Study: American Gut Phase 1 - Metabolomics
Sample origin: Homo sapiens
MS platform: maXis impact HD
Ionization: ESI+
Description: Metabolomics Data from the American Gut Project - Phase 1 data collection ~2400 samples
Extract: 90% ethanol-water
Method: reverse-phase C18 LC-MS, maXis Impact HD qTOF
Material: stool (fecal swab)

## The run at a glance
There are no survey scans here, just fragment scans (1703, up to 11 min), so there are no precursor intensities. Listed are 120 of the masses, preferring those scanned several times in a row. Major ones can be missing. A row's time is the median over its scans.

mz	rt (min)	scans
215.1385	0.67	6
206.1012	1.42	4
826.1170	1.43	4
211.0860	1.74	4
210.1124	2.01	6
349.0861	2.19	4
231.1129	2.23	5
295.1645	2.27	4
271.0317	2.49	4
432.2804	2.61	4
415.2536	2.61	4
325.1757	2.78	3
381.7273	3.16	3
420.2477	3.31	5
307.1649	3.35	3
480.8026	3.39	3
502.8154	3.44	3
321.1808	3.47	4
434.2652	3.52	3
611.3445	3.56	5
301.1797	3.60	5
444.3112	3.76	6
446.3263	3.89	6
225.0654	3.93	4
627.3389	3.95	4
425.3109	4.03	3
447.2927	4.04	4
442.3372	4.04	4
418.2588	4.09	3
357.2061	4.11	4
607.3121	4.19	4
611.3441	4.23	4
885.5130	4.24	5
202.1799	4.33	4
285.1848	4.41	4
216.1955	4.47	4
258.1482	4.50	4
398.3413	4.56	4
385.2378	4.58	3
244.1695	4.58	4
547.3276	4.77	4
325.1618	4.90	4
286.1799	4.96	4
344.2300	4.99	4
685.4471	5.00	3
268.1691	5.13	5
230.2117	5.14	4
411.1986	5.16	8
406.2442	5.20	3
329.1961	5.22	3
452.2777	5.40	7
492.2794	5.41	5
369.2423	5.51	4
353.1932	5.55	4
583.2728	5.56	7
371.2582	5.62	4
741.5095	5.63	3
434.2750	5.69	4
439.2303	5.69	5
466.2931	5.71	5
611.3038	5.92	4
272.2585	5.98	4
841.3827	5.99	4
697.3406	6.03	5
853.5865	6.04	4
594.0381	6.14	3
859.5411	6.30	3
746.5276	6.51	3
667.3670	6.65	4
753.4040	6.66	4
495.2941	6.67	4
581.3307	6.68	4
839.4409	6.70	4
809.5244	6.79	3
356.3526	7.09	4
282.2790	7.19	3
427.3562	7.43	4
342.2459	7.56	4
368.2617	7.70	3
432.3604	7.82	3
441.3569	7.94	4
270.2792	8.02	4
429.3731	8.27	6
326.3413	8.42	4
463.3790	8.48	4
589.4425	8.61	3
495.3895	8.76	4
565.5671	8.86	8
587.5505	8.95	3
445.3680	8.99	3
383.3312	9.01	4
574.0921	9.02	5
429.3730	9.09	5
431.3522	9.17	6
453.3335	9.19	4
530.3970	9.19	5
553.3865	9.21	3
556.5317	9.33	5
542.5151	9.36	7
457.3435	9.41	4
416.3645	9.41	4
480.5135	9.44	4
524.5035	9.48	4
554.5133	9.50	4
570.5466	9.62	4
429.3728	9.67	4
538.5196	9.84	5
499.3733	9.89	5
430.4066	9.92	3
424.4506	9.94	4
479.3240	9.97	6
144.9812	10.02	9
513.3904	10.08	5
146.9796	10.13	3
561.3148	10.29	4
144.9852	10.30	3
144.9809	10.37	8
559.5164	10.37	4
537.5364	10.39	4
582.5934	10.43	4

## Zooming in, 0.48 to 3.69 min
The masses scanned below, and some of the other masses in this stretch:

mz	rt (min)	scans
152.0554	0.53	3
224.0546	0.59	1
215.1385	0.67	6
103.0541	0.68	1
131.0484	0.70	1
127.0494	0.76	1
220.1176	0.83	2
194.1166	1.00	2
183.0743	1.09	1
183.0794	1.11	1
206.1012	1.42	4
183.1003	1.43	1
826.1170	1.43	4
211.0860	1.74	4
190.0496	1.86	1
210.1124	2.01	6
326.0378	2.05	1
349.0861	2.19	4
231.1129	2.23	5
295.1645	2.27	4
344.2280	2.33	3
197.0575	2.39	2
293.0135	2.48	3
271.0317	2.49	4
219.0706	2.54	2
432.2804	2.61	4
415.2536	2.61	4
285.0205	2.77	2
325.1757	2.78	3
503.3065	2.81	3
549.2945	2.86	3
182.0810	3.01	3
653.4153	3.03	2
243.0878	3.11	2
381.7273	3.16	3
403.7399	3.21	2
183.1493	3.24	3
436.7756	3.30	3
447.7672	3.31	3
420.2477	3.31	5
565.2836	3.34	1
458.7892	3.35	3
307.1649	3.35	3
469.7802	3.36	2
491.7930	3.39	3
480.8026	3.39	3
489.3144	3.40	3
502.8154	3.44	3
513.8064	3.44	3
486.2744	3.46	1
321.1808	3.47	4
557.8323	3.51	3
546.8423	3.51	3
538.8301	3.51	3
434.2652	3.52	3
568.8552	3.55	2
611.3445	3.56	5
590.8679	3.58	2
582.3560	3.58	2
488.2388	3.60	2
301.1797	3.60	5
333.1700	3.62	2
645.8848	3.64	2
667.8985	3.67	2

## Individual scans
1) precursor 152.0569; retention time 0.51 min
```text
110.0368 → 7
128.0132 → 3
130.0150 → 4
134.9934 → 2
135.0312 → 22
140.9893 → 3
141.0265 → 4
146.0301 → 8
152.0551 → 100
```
Ion formula C5H6N5O+; adduct and structure open.

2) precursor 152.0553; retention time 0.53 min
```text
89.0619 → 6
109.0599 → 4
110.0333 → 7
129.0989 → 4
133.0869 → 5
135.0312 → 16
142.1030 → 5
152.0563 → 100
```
Ion formula C4H10NO5+; adduct and structure open. A better scan would help confirm this.

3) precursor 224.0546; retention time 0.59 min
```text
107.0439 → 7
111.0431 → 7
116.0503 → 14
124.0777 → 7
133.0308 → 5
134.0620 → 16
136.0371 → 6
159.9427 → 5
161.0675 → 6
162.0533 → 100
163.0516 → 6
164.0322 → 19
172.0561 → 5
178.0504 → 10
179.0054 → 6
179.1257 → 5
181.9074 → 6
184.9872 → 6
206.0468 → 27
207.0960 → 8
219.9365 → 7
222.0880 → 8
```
Ion formula C10H10NO5+; adduct and structure open. A better scan would help confirm this.

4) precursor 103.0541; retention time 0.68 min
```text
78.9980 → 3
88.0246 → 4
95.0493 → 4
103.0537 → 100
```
Best ion formula, uncertain: C8H7+.

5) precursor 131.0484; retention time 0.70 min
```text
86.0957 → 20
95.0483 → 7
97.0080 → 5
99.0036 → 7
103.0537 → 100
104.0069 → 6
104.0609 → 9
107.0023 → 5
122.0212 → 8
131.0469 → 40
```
Precursor loses CO to 103.0537. By mass alone: 103.0537 C8H7+.

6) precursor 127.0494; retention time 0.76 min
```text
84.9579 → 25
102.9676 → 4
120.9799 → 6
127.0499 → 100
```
Best ion formula, uncertain: C5H7N2O2+. A better scan would help confirm this.

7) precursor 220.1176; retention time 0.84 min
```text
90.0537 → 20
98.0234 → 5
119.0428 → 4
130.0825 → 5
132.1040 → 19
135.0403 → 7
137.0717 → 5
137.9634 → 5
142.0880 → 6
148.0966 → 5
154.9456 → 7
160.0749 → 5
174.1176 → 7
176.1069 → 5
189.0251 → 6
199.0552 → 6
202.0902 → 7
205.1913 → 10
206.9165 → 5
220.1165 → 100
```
Ion formula C9H18NO5+; adduct and structure open. A better scan would help confirm this.

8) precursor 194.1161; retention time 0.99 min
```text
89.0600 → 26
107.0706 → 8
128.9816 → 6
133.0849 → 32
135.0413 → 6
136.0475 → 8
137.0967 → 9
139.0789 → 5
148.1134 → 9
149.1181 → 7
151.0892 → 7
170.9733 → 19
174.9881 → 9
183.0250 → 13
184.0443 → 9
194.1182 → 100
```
By mass alone: 89.0600 C4H9O2+. Possible markers: 89.0600 (polyethylene glycol unit).

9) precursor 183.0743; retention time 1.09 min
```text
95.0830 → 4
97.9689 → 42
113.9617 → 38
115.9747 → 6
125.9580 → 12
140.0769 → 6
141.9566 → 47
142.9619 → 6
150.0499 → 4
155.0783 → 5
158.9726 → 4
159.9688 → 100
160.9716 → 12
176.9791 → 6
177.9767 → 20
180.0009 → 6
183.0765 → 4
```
Reads as inorganic or metal-containing ion.

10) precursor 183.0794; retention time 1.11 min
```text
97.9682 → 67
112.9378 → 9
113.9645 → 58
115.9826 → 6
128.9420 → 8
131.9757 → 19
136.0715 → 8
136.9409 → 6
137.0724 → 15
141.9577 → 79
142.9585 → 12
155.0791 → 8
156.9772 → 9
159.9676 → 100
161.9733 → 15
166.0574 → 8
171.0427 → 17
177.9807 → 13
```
Reads as inorganic or metal-containing ion.

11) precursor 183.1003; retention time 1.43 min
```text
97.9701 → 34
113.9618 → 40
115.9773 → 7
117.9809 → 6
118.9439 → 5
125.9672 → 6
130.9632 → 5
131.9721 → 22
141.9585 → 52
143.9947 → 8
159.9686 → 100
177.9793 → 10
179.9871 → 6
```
Reads as inorganic or metal-containing ion.

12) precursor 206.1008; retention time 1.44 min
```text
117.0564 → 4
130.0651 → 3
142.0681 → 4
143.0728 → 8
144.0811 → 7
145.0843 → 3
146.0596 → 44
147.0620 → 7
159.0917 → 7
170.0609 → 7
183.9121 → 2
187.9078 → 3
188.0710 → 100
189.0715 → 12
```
By mass alone: 144.0811 C10H10N+.

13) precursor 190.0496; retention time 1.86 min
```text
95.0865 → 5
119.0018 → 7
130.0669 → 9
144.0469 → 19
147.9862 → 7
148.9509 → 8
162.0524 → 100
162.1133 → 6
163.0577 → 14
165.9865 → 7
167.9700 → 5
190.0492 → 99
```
Ion formula C10H8NO3+; adduct and structure open. A better scan would help confirm this.

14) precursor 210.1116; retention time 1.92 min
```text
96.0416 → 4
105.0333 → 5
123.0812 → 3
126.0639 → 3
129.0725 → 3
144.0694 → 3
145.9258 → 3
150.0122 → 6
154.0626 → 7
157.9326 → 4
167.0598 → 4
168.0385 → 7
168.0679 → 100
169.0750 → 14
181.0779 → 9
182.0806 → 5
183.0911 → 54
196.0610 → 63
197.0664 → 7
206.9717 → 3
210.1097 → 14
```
Best ion formula, uncertain: C11H16NO3+. A better scan would help confirm this. Much of the strong signal is not assigned to this ion.

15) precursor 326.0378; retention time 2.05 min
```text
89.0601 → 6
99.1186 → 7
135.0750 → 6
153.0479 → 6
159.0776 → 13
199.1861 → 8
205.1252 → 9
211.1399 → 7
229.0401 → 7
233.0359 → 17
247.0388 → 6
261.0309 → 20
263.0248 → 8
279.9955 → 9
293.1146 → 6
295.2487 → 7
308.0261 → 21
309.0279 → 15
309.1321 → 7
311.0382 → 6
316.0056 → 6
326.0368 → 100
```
Likely Urothion, CSc1c(C(O)CO)sc2nc3nc(N)[nH]c(=O)c3nc12 (C11H11N5O3S2, [M+H]+).

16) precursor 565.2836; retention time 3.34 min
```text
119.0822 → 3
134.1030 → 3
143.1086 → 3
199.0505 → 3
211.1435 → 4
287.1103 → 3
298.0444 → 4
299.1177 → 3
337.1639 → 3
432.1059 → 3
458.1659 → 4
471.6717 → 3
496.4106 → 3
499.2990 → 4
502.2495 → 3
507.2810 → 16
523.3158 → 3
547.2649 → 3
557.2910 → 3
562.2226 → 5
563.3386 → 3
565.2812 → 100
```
Unknown.

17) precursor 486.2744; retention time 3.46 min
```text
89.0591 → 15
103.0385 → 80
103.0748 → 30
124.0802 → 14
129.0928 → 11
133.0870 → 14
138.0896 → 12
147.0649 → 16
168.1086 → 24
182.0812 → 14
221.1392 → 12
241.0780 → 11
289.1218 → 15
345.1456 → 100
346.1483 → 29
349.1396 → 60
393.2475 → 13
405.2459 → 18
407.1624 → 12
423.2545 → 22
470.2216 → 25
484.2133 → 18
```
By mass alone: 147.0649 C6H11O4+, 103.0385 C4H7O3+, 89.0591 C4H9O2+.

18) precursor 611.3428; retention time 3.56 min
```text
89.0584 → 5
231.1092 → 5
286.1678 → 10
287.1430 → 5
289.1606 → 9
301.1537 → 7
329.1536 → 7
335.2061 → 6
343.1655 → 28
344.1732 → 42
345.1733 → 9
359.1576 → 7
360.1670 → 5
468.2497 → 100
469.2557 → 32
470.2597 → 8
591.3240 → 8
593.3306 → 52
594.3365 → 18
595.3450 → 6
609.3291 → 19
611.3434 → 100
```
Likely formula C33H46N4O7 ([M+H]+, ion C33H47N4O7+). Class: Tetrapyrroles and derivatives.
Chance of each structure for C33H46N4O7 [M+H]+:
CCC1C(C=C2NC(Cc3[nH]c(CC4NC(=O)C(C(C)O)=C4C)c(C)c3CCC(=O)O)=C(CCC(=O)O)C2C)NC(=O)C1C (0.06)
CC=C1C(O)NC(Cc2[nH]c(C=c3[nH]c(=C(O)C4NC(=O)C(C)C4CC)c(C)c3CCC(=O)O)c(CCC(=O)O)c2C)C1C (0.06)
not listed (0.88)
Assigned peaks:
m/z 611.3434 C33H47N4O7+ precursor
m/z 593.3306 C33H45N4O6+ (H2O lost)
m/z 344.1732 C19H24N2O4+•
m/z 343.1655 C19H23N2O4+
m/z 329.1536 C23H21O2+
m/z 301.1537 C17H21N2O3+
m/z 287.1430 C21H19O+
m/z 231.1092 C8H15N4O4+

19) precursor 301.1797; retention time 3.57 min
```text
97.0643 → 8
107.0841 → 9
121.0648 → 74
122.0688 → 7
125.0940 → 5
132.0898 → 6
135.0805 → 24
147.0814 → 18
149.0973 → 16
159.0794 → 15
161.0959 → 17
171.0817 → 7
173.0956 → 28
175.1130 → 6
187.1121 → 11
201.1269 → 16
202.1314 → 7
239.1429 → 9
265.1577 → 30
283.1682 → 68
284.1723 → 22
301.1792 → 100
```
Ion formula C19H25O3+; adduct and structure open.
Assigned peaks:
m/z 301.1792 C19H25O3+ precursor
m/z 283.1682 C19H23O2+ (H2O lost)
m/z 265.1577 C19H21O+ (2 H2O lost)
m/z 239.1429 C17H19O+ (C2H6O2 lost)
m/z 201.1269 C14H17O+
m/z 187.1121 C13H15O+
m/z 173.0956 C12H13O+
m/z 161.0959 C11H13O+
m/z 159.0794 C11H11O+
m/z 135.0805 C9H11O+
m/z 121.0648 C8H9O+
m/z 97.0643 C6H9O+

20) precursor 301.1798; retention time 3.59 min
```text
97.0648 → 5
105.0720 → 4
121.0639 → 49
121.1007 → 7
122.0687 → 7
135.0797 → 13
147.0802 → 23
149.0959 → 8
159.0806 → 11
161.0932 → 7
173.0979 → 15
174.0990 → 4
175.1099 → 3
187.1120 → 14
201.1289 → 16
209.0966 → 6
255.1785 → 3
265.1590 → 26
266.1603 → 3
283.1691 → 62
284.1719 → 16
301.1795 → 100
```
Likely formula C19H24O3 ([M+H]+, ion C19H25O3+). Class: Steroids and steroid derivatives.
Chance of each structure for C19H24O3 [M+H]+:
CC12C=CC(=O)C=C1CCC1C2C(O)CC2(C)C(=O)CCC12 (0.15)
CC12C=CC(=O)CC1=CC(O)C1C2CCC2(C)C(=O)CCC12 (0.04)
CC12C=CC(=O)C=C1CCC1C2CC(O)C2(C)C(=O)CCC12 (0.03)
14-Hydroxyandrosta-1,4-diene-3,17-dione, CC12C=CC(=O)C=C1CCC1C2CCC2(C)C(=O)CCC12O (0.03)
not listed (0.75)
Assigned peaks:
m/z 301.1795 C19H25O3+ precursor
m/z 283.1691 C19H23O2+ (H2O lost)
m/z 265.1590 C19H21O+ (2 H2O lost)
m/z 187.1120 C13H15O+
m/z 159.0806 C11H11O+
m/z 149.0959 C10H13O+
m/z 147.0802 C10H11O+
m/z 135.0797 C9H11O+
m/z 121.1007 C9H13+
m/z 121.0639 C8H9O+
m/z 97.0648 C6H9O+

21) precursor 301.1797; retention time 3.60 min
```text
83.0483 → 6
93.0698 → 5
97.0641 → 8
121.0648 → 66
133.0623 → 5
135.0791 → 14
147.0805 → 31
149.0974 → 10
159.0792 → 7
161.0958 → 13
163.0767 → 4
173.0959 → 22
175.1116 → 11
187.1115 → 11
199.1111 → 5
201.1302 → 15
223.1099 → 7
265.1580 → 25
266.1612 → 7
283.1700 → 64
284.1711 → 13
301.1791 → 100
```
Likely formula C19H24O3 ([M+H]+, ion C19H25O3+).
Chance of each structure for C19H24O3 [M+H]+:
CC12C=CC(=O)C=C1CCC1C2C(O)CC2(C)C(=O)CCC12 (0.15)
CC12C=CC(=O)CC1=CC(O)C1C2CCC2(C)C(=O)CCC12 (0.04)
CC12C=CC(=O)C=C1CCC1C2CC(O)C2(C)C(=O)CCC12 (0.03)
14-Hydroxyandrosta-1,4-diene-3,17-dione, CC12C=CC(=O)C=C1CCC1C2CCC2(C)C(=O)CCC12O (0.03)
not listed (0.75)
Assigned peaks:
m/z 301.1791 C19H25O3+ precursor
m/z 265.1580 C19H21O+ (2 H2O lost)
m/z 199.1111 C14H15O+
m/z 187.1115 C13H15O+
m/z 175.1116 C12H15O+
m/z 173.0959 C12H13O+
m/z 161.0958 C11H13O+
m/z 159.0792 C11H11O+
m/z 147.0805 C10H11O+
m/z 121.0648 C8H9O+
m/z 97.0641 C6H9O+
m/z 93.0698 C7H9+
m/z 83.0483 C5H7O+

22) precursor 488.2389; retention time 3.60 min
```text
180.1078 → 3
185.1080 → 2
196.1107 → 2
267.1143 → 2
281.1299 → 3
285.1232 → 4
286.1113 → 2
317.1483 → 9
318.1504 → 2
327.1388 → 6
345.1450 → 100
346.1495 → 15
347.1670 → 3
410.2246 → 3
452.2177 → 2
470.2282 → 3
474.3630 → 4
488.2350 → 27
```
Ion formula C25H34N3O7+; adduct and structure open.
Assigned peaks:
m/z 488.2350 C25H34N3O7+ precursor
m/z 345.1450 C18H21N2O5+
m/z 327.1388 C23H19O2+
m/z 317.1483 C17H21N2O4+

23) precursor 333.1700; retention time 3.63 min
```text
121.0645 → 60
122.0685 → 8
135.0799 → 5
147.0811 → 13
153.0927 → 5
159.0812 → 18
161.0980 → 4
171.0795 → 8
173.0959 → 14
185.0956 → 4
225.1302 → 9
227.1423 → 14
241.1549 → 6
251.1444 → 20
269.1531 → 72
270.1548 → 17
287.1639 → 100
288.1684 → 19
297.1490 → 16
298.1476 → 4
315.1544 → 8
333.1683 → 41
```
Likely formula C19H24O5 ([M+H]+, ion C19H25O5+).
Assigned peaks:
m/z 333.1683 C19H25O5+ precursor
m/z 297.1490 C19H21O3+ (2 H2O lost)
m/z 287.1639 C18H23O3+ (CH2O2 lost)
m/z 269.1531 C18H21O2+ (CH2O2 + H2O lost)
m/z 227.1423 C16H19O+
m/z 185.0956 C13H13O+
m/z 173.0959 C12H13O+
m/z 171.0795 C12H11O+
m/z 147.0811 C10H11O+
m/z 135.0799 C9H11O+
m/z 121.0645 C8H9O+

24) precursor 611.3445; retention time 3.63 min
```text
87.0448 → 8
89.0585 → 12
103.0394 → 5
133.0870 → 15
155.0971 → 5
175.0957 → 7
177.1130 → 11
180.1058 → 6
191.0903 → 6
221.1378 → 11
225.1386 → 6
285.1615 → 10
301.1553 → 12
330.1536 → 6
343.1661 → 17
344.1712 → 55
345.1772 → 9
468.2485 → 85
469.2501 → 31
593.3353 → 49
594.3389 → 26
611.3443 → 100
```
Likely formula C33H46N4O7 ([M+H]+, ion C33H47N4O7+). Class: Tetrapyrroles and derivatives.
Assigned peaks:
m/z 611.3443 C33H47N4O7+ precursor
m/z 594.3389 C33H46N4O6+•
m/z 468.2485 C26H34N3O5+
m/z 344.1712 C16H26NO7+
m/z 343.1661 C22H21N3O+•
m/z 330.1536 C15H24NO7+
m/z 301.1553 C17H21N2O3+
m/z 225.1386 C15H17N2+
m/z 191.0903 C8H15O5+
m/z 175.0957 C8H15O4+
m/z 103.0394 C4H7O3+
m/z 87.0448 C4H7O2+

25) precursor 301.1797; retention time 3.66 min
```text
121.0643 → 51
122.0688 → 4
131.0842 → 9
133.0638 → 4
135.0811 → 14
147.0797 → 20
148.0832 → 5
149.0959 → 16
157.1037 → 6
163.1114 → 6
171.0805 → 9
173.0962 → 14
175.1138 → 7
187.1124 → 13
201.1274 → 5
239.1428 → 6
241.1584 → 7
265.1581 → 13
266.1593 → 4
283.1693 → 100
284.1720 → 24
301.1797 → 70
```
Ion formula C19H25O3+; adduct and structure open. Class: Steroids and steroid derivatives.
Assigned peaks:
m/z 301.1797 C19H25O3+ precursor
m/z 283.1693 C19H23O2+ (H2O lost)
m/z 265.1581 C19H21O+ (2 H2O lost)
m/z 241.1584 C17H21O+ (C2H4O2 lost)
m/z 239.1428 C17H19O+ (C2H6O2 lost)
m/z 201.1274 C14H17O+
m/z 187.1124 C13H15O+
m/z 173.0962 C12H13O+
m/z 171.0805 C12H11O+
m/z 163.1114 C11H15O+
m/z 149.0959 C10H13O+
m/z 147.0797 C10H11O+
m/z 135.0811 C9H11O+
m/z 133.0638 C9H9O+
m/z 121.0643 C8H9O+

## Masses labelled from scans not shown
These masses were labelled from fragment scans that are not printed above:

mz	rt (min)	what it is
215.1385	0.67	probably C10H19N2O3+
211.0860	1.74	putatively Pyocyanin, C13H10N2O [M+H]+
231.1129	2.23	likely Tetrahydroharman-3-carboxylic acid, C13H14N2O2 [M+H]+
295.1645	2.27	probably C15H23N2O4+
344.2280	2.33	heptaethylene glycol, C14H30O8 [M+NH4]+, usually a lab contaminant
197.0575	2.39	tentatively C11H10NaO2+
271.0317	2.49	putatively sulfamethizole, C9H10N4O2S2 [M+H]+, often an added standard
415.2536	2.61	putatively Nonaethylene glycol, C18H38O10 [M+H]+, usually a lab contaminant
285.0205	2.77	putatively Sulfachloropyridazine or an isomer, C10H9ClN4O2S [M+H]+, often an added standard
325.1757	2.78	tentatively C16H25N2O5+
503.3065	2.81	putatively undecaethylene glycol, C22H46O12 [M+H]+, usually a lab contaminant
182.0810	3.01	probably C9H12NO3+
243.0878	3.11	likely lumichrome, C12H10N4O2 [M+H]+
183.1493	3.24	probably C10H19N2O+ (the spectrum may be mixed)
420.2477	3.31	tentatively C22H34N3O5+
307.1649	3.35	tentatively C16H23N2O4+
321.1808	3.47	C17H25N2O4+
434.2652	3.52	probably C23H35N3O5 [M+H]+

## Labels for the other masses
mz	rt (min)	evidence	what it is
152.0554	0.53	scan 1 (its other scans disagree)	probably C5H6N5O+
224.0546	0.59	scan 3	probably C10H10NO5+
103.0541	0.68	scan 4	tentatively C8H7+
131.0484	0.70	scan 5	unassigned
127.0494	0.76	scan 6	tentatively C5H7N2O2+
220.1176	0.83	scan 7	probably C9H18NO5+
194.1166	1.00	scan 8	unassigned
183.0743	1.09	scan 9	probably an inorganic or metal-containing ion
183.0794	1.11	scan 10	probably an inorganic or metal-containing ion
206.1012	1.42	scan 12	unassigned
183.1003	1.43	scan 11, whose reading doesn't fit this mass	unassigned
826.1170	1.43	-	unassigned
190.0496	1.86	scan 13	probably C10H8NO3+
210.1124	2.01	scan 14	tentatively C11H16NO3+ (the spectrum may be mixed)
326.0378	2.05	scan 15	likely Urothion, C11H11N5O3S2 [M+H]+
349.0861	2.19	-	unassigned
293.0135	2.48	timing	probably [M+Na]+ of the molecule that gives 271.0317 (putatively sulfamethizole), often an added standard
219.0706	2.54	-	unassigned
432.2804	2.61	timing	probably [M+NH4]+ of the molecule that gives 415.2536 (putatively Nonaethylene glycol), usually a lab contaminant
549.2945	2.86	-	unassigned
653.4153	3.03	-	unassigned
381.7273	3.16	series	likely an ethoxylated polymer, one of a series 44.026 Da apart in neutral mass
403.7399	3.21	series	likely an ethoxylated polymer, one of a series 44.026 Da apart in neutral mass
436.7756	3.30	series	likely an ethoxylated polymer, one of a series 44.026 Da apart in neutral mass
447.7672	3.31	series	likely an ethoxylated polymer, one of a series 44.026 Da apart in neutral mass
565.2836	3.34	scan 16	unassigned
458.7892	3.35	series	likely an ethoxylated polymer, one of a series 44.026 Da apart in neutral mass
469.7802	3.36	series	likely an ethoxylated polymer, one of a series 44.026 Da apart in neutral mass
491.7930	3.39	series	likely an ethoxylated polymer, one of a series 44.026 Da apart in neutral mass
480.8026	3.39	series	likely an ethoxylated polymer, one of a series 44.026 Da apart in neutral mass
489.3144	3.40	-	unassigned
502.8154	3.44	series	likely an ethoxylated polymer, one of a series 44.026 Da apart in neutral mass
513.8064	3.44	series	likely an ethoxylated polymer, one of a series 44.026 Da apart in neutral mass
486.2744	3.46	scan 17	unassigned
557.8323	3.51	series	likely an ethoxylated polymer, one of a series 44.026 Da apart in neutral mass
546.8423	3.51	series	likely an ethoxylated polymer, one of a series 44.026 Da apart in neutral mass
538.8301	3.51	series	likely an ethoxylated polymer, one of a series 44.026 Da apart in neutral mass
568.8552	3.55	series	likely an ethoxylated polymer, one of a series 44.026 Da apart in neutral mass
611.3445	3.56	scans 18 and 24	probably C33H46N4O7 [M+H]+
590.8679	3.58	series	likely an ethoxylated polymer, one of a series 44.026 Da apart in neutral mass
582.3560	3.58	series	likely an ethoxylated polymer, one of a series 44.026 Da apart in neutral mass
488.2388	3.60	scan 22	C25H34N3O7+
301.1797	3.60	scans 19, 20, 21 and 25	probably C19H24O3 [M+H]+
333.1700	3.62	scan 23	probably C19H24O5 [M+H]+
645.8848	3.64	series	likely an ethoxylated polymer, one of a series 44.026 Da apart in neutral mass
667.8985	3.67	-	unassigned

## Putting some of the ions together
- At 2.49 min, 2 masses probably come from one molecule, putatively sulfamethizole (C9H10N4O2S2), often an added standard: 271.0317 [M+H]+ and 293.0135 [M+Na]+.
- At 2.61 min, 2 masses probably come from one molecule, putatively Nonaethylene glycol (C18H38O10), usually a lab contaminant: 415.2536 [M+H]+ and 432.2804 [M+NH4]+.